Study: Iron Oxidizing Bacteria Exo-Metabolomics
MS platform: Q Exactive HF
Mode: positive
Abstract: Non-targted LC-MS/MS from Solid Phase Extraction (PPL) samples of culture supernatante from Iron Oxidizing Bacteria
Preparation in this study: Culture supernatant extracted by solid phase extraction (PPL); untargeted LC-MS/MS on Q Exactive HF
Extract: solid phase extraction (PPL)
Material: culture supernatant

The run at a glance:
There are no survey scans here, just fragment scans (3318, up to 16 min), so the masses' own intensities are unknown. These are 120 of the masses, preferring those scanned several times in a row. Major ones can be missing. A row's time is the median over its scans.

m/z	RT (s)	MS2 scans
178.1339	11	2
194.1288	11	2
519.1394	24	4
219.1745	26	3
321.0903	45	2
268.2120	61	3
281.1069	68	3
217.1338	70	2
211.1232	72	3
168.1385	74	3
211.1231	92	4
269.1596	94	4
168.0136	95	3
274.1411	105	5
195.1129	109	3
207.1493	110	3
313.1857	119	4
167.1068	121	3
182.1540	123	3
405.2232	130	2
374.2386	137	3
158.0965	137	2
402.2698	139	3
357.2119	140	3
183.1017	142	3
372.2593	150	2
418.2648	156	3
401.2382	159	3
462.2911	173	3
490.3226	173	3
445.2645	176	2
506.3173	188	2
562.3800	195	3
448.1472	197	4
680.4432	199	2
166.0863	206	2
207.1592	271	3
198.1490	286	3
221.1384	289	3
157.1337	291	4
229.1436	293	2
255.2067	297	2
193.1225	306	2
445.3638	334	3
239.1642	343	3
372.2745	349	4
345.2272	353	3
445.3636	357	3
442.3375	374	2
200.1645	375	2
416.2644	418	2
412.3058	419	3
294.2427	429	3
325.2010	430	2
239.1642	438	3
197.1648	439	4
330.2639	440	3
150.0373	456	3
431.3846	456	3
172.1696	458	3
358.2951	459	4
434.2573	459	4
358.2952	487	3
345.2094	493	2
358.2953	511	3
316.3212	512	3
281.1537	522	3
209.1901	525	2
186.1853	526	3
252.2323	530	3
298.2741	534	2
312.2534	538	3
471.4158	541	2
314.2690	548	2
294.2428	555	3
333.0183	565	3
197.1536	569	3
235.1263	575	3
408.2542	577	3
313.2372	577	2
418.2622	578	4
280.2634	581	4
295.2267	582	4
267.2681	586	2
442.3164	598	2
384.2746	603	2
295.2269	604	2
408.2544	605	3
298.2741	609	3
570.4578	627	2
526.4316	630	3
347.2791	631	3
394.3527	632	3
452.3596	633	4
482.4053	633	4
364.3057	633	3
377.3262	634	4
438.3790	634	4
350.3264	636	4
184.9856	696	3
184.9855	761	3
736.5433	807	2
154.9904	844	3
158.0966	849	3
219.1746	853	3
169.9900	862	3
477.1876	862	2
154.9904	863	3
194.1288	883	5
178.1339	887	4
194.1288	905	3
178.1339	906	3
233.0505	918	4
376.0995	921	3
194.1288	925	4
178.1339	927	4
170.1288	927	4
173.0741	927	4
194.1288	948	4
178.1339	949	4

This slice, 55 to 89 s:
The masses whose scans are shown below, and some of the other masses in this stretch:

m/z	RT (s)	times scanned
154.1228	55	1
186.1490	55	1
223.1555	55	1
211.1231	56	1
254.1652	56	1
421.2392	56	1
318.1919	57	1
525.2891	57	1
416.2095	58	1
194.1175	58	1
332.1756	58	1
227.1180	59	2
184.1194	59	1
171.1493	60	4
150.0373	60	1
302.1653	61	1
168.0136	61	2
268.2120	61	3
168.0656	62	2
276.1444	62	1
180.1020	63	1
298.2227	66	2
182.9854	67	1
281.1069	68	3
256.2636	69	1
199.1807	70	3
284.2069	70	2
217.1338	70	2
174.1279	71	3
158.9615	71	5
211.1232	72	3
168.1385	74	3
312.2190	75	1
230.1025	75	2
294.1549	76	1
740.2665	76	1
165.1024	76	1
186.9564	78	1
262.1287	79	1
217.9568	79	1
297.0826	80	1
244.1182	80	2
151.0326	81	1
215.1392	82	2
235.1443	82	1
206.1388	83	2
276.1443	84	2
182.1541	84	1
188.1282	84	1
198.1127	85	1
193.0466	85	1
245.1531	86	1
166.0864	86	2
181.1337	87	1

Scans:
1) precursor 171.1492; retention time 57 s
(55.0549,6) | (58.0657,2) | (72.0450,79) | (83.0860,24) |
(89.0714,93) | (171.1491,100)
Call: Ion C9H19N2O+, likely [M+H]+ of C9H18N2O; structure open.
Peak assignments:
  55.0549 = C4H7+
  72.0450 = C3H6NO+ (C6H13N lost)
  83.0860 = C6H11+ (C3H8N2O lost)
  89.0714 = C3H9N2O+ (C6H10 lost)
  171.1491 = C9H19N2O+ precursor
Structure candidates for C9H18N2O [M+H]+, most likely first:
  3-Cyclohexyl-1,1-dimethylurea, CN(C)C(=O)NC1CCCCC1: 15%
  something else: 85%

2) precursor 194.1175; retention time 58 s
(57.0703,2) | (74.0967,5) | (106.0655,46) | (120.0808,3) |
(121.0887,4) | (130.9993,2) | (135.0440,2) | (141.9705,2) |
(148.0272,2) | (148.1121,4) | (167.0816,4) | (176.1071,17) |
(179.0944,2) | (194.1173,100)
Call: Ion C11H16NO2+, likely [M+H]+ of C11H15NO2; structure open.
Peak assignments:
  74.0967 = C4H12N+
  106.0655 = C7H8N+ (C4H8O2 lost)
  120.0808 = C8H10N+ (C3H6O2 lost)
  135.0440 = C8H7O2+ (C3H9N lost)
  148.1121 = C10H14N+ (CH2O2 lost)
  176.1071 = C11H14NO+ (H2O lost)
  194.1173 = C11H16NO2+ precursor

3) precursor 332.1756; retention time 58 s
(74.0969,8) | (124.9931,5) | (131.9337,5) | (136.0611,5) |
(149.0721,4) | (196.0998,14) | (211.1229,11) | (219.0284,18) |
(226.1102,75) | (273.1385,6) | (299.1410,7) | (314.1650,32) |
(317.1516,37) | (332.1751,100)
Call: Ion formula probably C21H22N3O+.
Peak assignments:
  74.0969 = C4H12N+
  149.0721 = C8H9N2O+
  196.0998 = C13H12N2+•
  211.1229 = C14H15N2+
  226.1102 = C14H14N2O+•
  273.1385 = C19H17N2+ (C2H5NO lost)
  332.1751 = C21H22N3O+ precursor

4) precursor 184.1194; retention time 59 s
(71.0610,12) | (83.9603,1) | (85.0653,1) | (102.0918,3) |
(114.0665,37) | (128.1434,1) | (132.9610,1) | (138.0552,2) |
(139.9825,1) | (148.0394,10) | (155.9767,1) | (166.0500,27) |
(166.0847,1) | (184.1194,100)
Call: Tentatively Simazine-2-hydroxy, CCNc1nc(O)nc(NCC)n1 or a related isomer (C7H13N5O, [M+H]+).
Peak assignments:
  71.0610 = C3H7N2+
  102.0918 = C5H12NO+ (C2H2N4 lost)
  114.0665 = C4H8N3O+ (C3H6N2 lost)
  184.1194 = C7H14N5O+ precursor
Structure candidates for C7H13N5O [M+H]+, most likely first:
  Simazine-2-hydroxy, CCNc1nc(O)nc(NCC)n1: 28%
  something else: 72%

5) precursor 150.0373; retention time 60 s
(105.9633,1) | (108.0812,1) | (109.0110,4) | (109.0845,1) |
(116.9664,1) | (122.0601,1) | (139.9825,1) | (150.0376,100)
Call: The ion is C8H8NS+.

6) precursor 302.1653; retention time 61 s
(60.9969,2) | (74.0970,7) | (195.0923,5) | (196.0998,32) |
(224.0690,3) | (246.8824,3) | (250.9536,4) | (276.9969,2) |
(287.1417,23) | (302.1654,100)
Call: Ion C20H20N3+, likely [M+H]+ of C20H19N3; structure open.
Peak assignments:
  74.0970 = C4H12N+
  195.0923 = C13H11N2+
  196.0998 = C13H12N2+•
  287.1417 = C19H17N3+•
  302.1654 = C20H20N3+ precursor

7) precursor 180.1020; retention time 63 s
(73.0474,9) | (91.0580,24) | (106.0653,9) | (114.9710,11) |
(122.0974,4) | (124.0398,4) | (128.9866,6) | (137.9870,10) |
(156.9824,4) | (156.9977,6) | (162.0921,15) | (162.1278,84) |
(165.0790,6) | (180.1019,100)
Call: Ion C10H14NO2+, likely [M+H]+ of C10H13NO2; structure open.

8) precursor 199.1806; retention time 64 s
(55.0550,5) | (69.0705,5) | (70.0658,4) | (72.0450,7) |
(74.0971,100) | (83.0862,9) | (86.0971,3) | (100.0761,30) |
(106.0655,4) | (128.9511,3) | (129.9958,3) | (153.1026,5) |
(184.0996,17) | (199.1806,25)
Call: The ion is C11H23N2O+. Class: Organic carbonic acids and derivatives. Possibly formed in the source.
Peak assignments:
  55.0550 = C4H7+
  69.0705 = C5H9+
  70.0658 = C4H8N+
  72.0450 = C3H6NO+
  74.0971 = C4H12N+
  83.0862 = C6H11+
  100.0761 = C5H10NO+ (C6H13N lost)
  199.1806 = C11H23N2O+ precursor

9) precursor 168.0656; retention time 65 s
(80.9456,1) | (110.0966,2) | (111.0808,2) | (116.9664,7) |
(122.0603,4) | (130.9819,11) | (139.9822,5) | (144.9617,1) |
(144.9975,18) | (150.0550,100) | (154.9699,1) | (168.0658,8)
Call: Ion C8H10NO3+, likely [M+H]+ of C8H9NO3; structure open.
Peak assignments:
  122.0603 = C7H8NO+ (CH2O2 lost)
  150.0550 = C8H8NO2+ (H2O lost)
  168.0658 = C8H10NO3+ precursor

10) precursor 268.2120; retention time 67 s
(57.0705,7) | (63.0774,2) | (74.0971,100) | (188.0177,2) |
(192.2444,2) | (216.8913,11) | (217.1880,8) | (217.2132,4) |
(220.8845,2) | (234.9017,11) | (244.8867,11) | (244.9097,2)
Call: Low-mass fragments fit 74.0971 C4H12N+, 57.0705 C4H9+. No confident formula. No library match.

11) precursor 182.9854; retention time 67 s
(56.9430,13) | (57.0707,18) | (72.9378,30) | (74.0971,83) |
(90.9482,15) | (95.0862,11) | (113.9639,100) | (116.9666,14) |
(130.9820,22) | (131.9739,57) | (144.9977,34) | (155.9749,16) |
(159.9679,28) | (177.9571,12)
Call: Reads as inorganic or metal-containing ion.

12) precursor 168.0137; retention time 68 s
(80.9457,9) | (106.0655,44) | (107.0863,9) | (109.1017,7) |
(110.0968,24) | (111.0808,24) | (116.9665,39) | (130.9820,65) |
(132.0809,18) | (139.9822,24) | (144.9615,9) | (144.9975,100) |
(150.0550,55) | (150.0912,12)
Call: Reads as inorganic or metal-containing ion. A better scan would help confirm this.

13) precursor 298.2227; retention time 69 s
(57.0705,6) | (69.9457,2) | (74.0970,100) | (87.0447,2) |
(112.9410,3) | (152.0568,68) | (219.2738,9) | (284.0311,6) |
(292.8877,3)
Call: Low-mass fragments fit 74.0970 C4H12N+, 57.0705 C4H9+. No confident formula. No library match.

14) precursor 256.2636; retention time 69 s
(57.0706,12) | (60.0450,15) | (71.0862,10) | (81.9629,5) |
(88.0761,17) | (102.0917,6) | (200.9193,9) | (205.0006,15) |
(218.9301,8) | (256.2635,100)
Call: The ion is C16H34NO+.
Peak assignments:
  57.0706 = C4H9+
  60.0450 = C2H6NO+
  71.0862 = C5H11+
  88.0761 = C4H10NO+
  102.0917 = C5H12NO+
  256.2635 = C16H34NO+ precursor

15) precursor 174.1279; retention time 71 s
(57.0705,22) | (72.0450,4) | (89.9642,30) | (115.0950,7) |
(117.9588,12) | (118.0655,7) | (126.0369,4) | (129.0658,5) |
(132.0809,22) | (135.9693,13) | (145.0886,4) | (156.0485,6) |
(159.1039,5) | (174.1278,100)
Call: The ion is C12H16N+.

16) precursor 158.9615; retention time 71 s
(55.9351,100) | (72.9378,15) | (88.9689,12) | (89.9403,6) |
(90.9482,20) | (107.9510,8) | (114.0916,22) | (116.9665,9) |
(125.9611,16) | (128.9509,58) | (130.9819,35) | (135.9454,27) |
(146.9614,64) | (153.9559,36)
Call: Reads as salt cluster ion.

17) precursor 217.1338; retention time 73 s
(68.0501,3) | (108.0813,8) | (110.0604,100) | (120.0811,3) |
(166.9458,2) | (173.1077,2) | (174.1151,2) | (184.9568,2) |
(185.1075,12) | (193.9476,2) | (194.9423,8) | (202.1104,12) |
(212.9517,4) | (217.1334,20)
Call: Ion C13H17N2O+, likely [M+H]+ of C13H16N2O; structure open.
Peak assignments:
  108.0813 = C7H10N+
  110.0604 = C6H8NO+
  185.1075 = C12H13N2+ (CH4O lost)
  202.1104 = C12H14N2O+•
  217.1334 = C13H17N2O+ precursor

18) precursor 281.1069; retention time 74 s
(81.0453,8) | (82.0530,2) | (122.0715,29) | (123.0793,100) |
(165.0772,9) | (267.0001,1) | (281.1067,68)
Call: Tentatively Cc1ncc(Cn2c(C)c(CCO)sc2=O)c(N)n1 (C12H16N4O2S, [M+H]+).
Peak assignments:
  81.0453 = C4H5N2+
  122.0715 = C6H8N3+
  123.0793 = C6H9N3+•
  165.0772 = C7H9N4O+
  281.1067 = C12H17N4O2S+ precursor
Structure candidates for C12H16N4O2S [M+H]+, most likely first:
  Cc1ncc(Cn2c(C)c(CCO)sc2=O)c(N)n1: 66%
  something else: 34%

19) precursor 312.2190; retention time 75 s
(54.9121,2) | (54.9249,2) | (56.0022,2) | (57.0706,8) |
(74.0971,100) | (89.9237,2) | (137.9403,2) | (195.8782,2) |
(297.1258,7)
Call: Low-mass fragments fit 74.0971 C4H12N+. No confident formula. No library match.

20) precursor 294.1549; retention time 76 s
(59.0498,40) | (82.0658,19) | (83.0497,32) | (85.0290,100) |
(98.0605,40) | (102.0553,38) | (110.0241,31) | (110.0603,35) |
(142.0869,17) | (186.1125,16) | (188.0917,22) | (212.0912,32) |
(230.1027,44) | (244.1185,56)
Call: Ion C12H24NO7+, likely [M+H]+ of C12H23NO7; structure open. Class: Organooxygen compounds.
Peak assignments:
  59.0498 = C3H7O+
  82.0658 = C5H8N+
  83.0497 = C5H7O+
  85.0290 = C4H5O2+
  98.0605 = C5H8NO+
  102.0553 = C4H8NO2+
  110.0241 = C5H4NO2+
  110.0603 = C6H8NO+
  142.0869 = C7H12NO2+
  186.1125 = C9H16NO3+
  188.0917 = C8H14NO4+
  230.1027 = C10H16NO5+
  244.1185 = C11H18NO5+

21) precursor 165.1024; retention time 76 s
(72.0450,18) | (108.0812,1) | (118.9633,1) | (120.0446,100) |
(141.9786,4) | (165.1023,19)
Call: Tentatively 4-amino-N,N-dimethylbenzamide, CN(C)C(=O)c1ccc(N)cc1 (C9H12N2O, [M+H]+).
Peak assignments:
  72.0450 = C3H6NO+ (C6H7N lost)
  120.0446 = C7H6NO+ (C2H7N lost)
  165.1023 = C9H13N2O+ precursor
Structure candidates for C9H12N2O [M+H]+, most likely first:
  4-amino-N,N-dimethylbenzamide, CN(C)C(=O)c1ccc(N)cc1: 54%
  something else: 46%

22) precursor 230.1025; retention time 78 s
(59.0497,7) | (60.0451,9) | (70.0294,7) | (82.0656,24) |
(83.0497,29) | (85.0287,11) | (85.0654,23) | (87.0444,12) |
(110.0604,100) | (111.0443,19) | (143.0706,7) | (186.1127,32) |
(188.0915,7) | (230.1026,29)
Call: The ion is C10H16NO5+.
Peak assignments:
  59.0497 = C3H7O+
  60.0451 = C2H6NO+
  70.0294 = C3H4NO+
  82.0656 = C5H8N+
  83.0497 = C5H7O+
  85.0287 = C4H5O2+
  85.0654 = C5H9O+
  87.0444 = C4H7O2+
  110.0604 = C6H8NO+
  111.0443 = C6H7O2+
  143.0706 = C7H11O3+ (C3H5NO2 lost)
  186.1127 = C9H16NO3+ (CO2 lost)
  188.0915 = C8H14NO4+ (C2H2O lost)
  230.1026 = C10H16NO5+ precursor

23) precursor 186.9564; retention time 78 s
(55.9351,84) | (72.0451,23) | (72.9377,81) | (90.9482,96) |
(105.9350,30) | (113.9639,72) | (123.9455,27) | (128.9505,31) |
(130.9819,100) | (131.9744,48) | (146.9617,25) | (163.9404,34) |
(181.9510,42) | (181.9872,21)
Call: Reads as inorganic or metal-containing ion.

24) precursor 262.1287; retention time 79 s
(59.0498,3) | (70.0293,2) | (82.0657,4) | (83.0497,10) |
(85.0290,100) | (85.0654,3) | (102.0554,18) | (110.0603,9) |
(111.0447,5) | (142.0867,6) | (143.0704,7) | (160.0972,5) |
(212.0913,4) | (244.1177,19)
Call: Ion C11H20NO6+, likely [M+H]+ of C11H19NO6; structure open.
Peak assignments:
  83.0497 = C5H7O+
  85.0290 = C4H5O2+
  102.0554 = C4H8NO2+
  110.0603 = C6H8NO+
  111.0447 = C6H7O2+
  142.0867 = C7H12NO2+
  143.0704 = C7H11O3+
  160.0972 = C7H14NO3+

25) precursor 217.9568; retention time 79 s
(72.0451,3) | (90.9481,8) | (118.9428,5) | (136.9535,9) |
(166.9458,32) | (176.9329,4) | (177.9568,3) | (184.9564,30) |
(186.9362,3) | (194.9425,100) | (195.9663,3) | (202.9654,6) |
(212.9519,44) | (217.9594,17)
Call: Reads as inorganic or metal-containing ion.

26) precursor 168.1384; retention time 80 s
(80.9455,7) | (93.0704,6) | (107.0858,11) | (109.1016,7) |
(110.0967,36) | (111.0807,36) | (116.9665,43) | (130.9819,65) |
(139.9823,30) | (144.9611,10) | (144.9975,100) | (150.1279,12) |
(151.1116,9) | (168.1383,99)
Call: Ion C10H18NO+, likely [M+H]+ of C10H17NO; structure open. Some main peaks are unassigned, so the spectrum may be mixed.

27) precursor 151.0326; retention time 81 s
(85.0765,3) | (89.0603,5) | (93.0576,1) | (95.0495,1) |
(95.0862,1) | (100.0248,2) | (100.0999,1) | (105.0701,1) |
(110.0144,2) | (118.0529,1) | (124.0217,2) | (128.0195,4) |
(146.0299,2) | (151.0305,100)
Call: Losses from the precursor: HCN to 124.0217. No confident formula. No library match.

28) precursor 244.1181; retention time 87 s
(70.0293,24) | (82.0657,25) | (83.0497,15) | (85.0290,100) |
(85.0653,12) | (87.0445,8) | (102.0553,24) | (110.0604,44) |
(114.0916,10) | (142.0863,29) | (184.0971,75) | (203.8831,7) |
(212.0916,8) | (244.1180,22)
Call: Appears at about the same time as scan 24, and the two masses fit one molecule, C11H19NO6, as [M+H]+ there and [M+H-H2O]+ here. So this ion is probably C11H18NO5+.
Peak assignments:
  70.0293 = C3H4NO+
  82.0657 = C5H8N+
  83.0497 = C5H7O+
  85.0290 = C4H5O2+
  85.0653 = C5H9O+
  87.0445 = C4H7O2+
  102.0553 = C4H8NO2+
  110.0604 = C6H8NO+
  114.0916 = C6H12NO+
  142.0863 = C7H12NO2+
  184.0971 = C9H14NO3+ (C2H4O2 lost)
  212.0916 = C10H14NO4+ (CH4O lost)
  244.1180 = C11H18NO5+ precursor

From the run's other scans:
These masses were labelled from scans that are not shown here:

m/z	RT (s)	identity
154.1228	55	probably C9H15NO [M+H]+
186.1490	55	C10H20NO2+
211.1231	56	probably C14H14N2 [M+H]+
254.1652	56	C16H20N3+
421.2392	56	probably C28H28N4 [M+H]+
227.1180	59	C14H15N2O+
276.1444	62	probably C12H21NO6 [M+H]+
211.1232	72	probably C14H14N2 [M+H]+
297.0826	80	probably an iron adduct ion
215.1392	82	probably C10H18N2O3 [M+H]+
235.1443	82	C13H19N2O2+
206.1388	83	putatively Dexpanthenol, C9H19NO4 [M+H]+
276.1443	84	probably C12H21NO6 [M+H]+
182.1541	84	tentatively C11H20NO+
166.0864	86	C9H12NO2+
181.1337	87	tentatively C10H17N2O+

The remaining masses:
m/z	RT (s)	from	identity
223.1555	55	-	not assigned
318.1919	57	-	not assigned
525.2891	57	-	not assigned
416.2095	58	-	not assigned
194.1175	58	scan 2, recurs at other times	probably C11H15NO2 [M+H]+ (perhaps background, or a peak's tail)
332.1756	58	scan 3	tentatively C21H22N3O+
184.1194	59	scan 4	tentatively Simazine-2-hydroxy or an isomer, C7H13N5O [M+H]+
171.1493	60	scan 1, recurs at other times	probably C9H18N2O [M+H]+ (perhaps background, or a peak's tail)
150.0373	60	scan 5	probably C8H8NS+
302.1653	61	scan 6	probably C20H19N3 [M+H]+
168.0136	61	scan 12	probably an inorganic or metal-containing ion
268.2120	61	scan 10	not assigned
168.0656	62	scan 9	probably C8H9NO3 [M+H]+
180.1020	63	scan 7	probably C10H13NO2 [M+H]+
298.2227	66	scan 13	not assigned
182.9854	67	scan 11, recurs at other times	probably an inorganic or metal-containing ion (perhaps background, or a peak's tail)
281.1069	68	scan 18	tentatively Cc1ncc(Cn2c(C)c(CCO)sc2=O)c(N)n1, C12H16N4O2S [M+H]+
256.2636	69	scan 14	C16H34NO+
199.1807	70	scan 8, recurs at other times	C11H23N2O+ (perhaps background, or a peak's tail)
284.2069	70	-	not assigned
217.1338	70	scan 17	probably C13H16N2O [M+H]+
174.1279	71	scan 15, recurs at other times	probably C12H16N+ (perhaps background, or a peak's tail)
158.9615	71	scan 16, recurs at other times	probably a salt cluster ion (perhaps background, or a peak's tail)
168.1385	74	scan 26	probably C10H17NO [M+H]+ (the spectrum may be mixed)
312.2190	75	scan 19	not assigned
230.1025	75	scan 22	C10H16NO5+
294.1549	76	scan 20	probably C12H23NO7 [M+H]+
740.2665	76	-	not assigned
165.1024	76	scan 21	tentatively 4-amino-N,N-dimethylbenzamide, C9H12N2O [M+H]+
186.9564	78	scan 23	probably an inorganic or metal-containing ion
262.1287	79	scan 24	probably C11H19NO6 [M+H]+
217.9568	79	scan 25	probably an inorganic or metal-containing ion
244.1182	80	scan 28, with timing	probably [M+H-H2O]+ of the molecule that gives 262.1287 (C11H19NO6)
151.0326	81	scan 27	not assigned
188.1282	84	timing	probably [M+H-H2O]+ of the molecule that gives 206.1388 (putatively Dexpanthenol)
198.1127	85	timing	probably [M+H-NH3]+ of the molecule that gives 215.1392 (C10H18N2O3)
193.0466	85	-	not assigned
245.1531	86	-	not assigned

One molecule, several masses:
- At 79 s, 2 masses probably come from one molecule, C11H19NO6: 262.1287 [M+H]+ and 244.1182 [M+H-H2O]+.
- At 82 s, 2 masses probably come from one molecule, C10H18N2O3: 215.1392 [M+H]+ and 198.1127 [M+H-NH3]+.
- At 83 s, 2 masses probably come from one molecule, putatively Dexpanthenol (C9H19NO4): 206.1388 [M+H]+ and 188.1282 [M+H-H2O]+.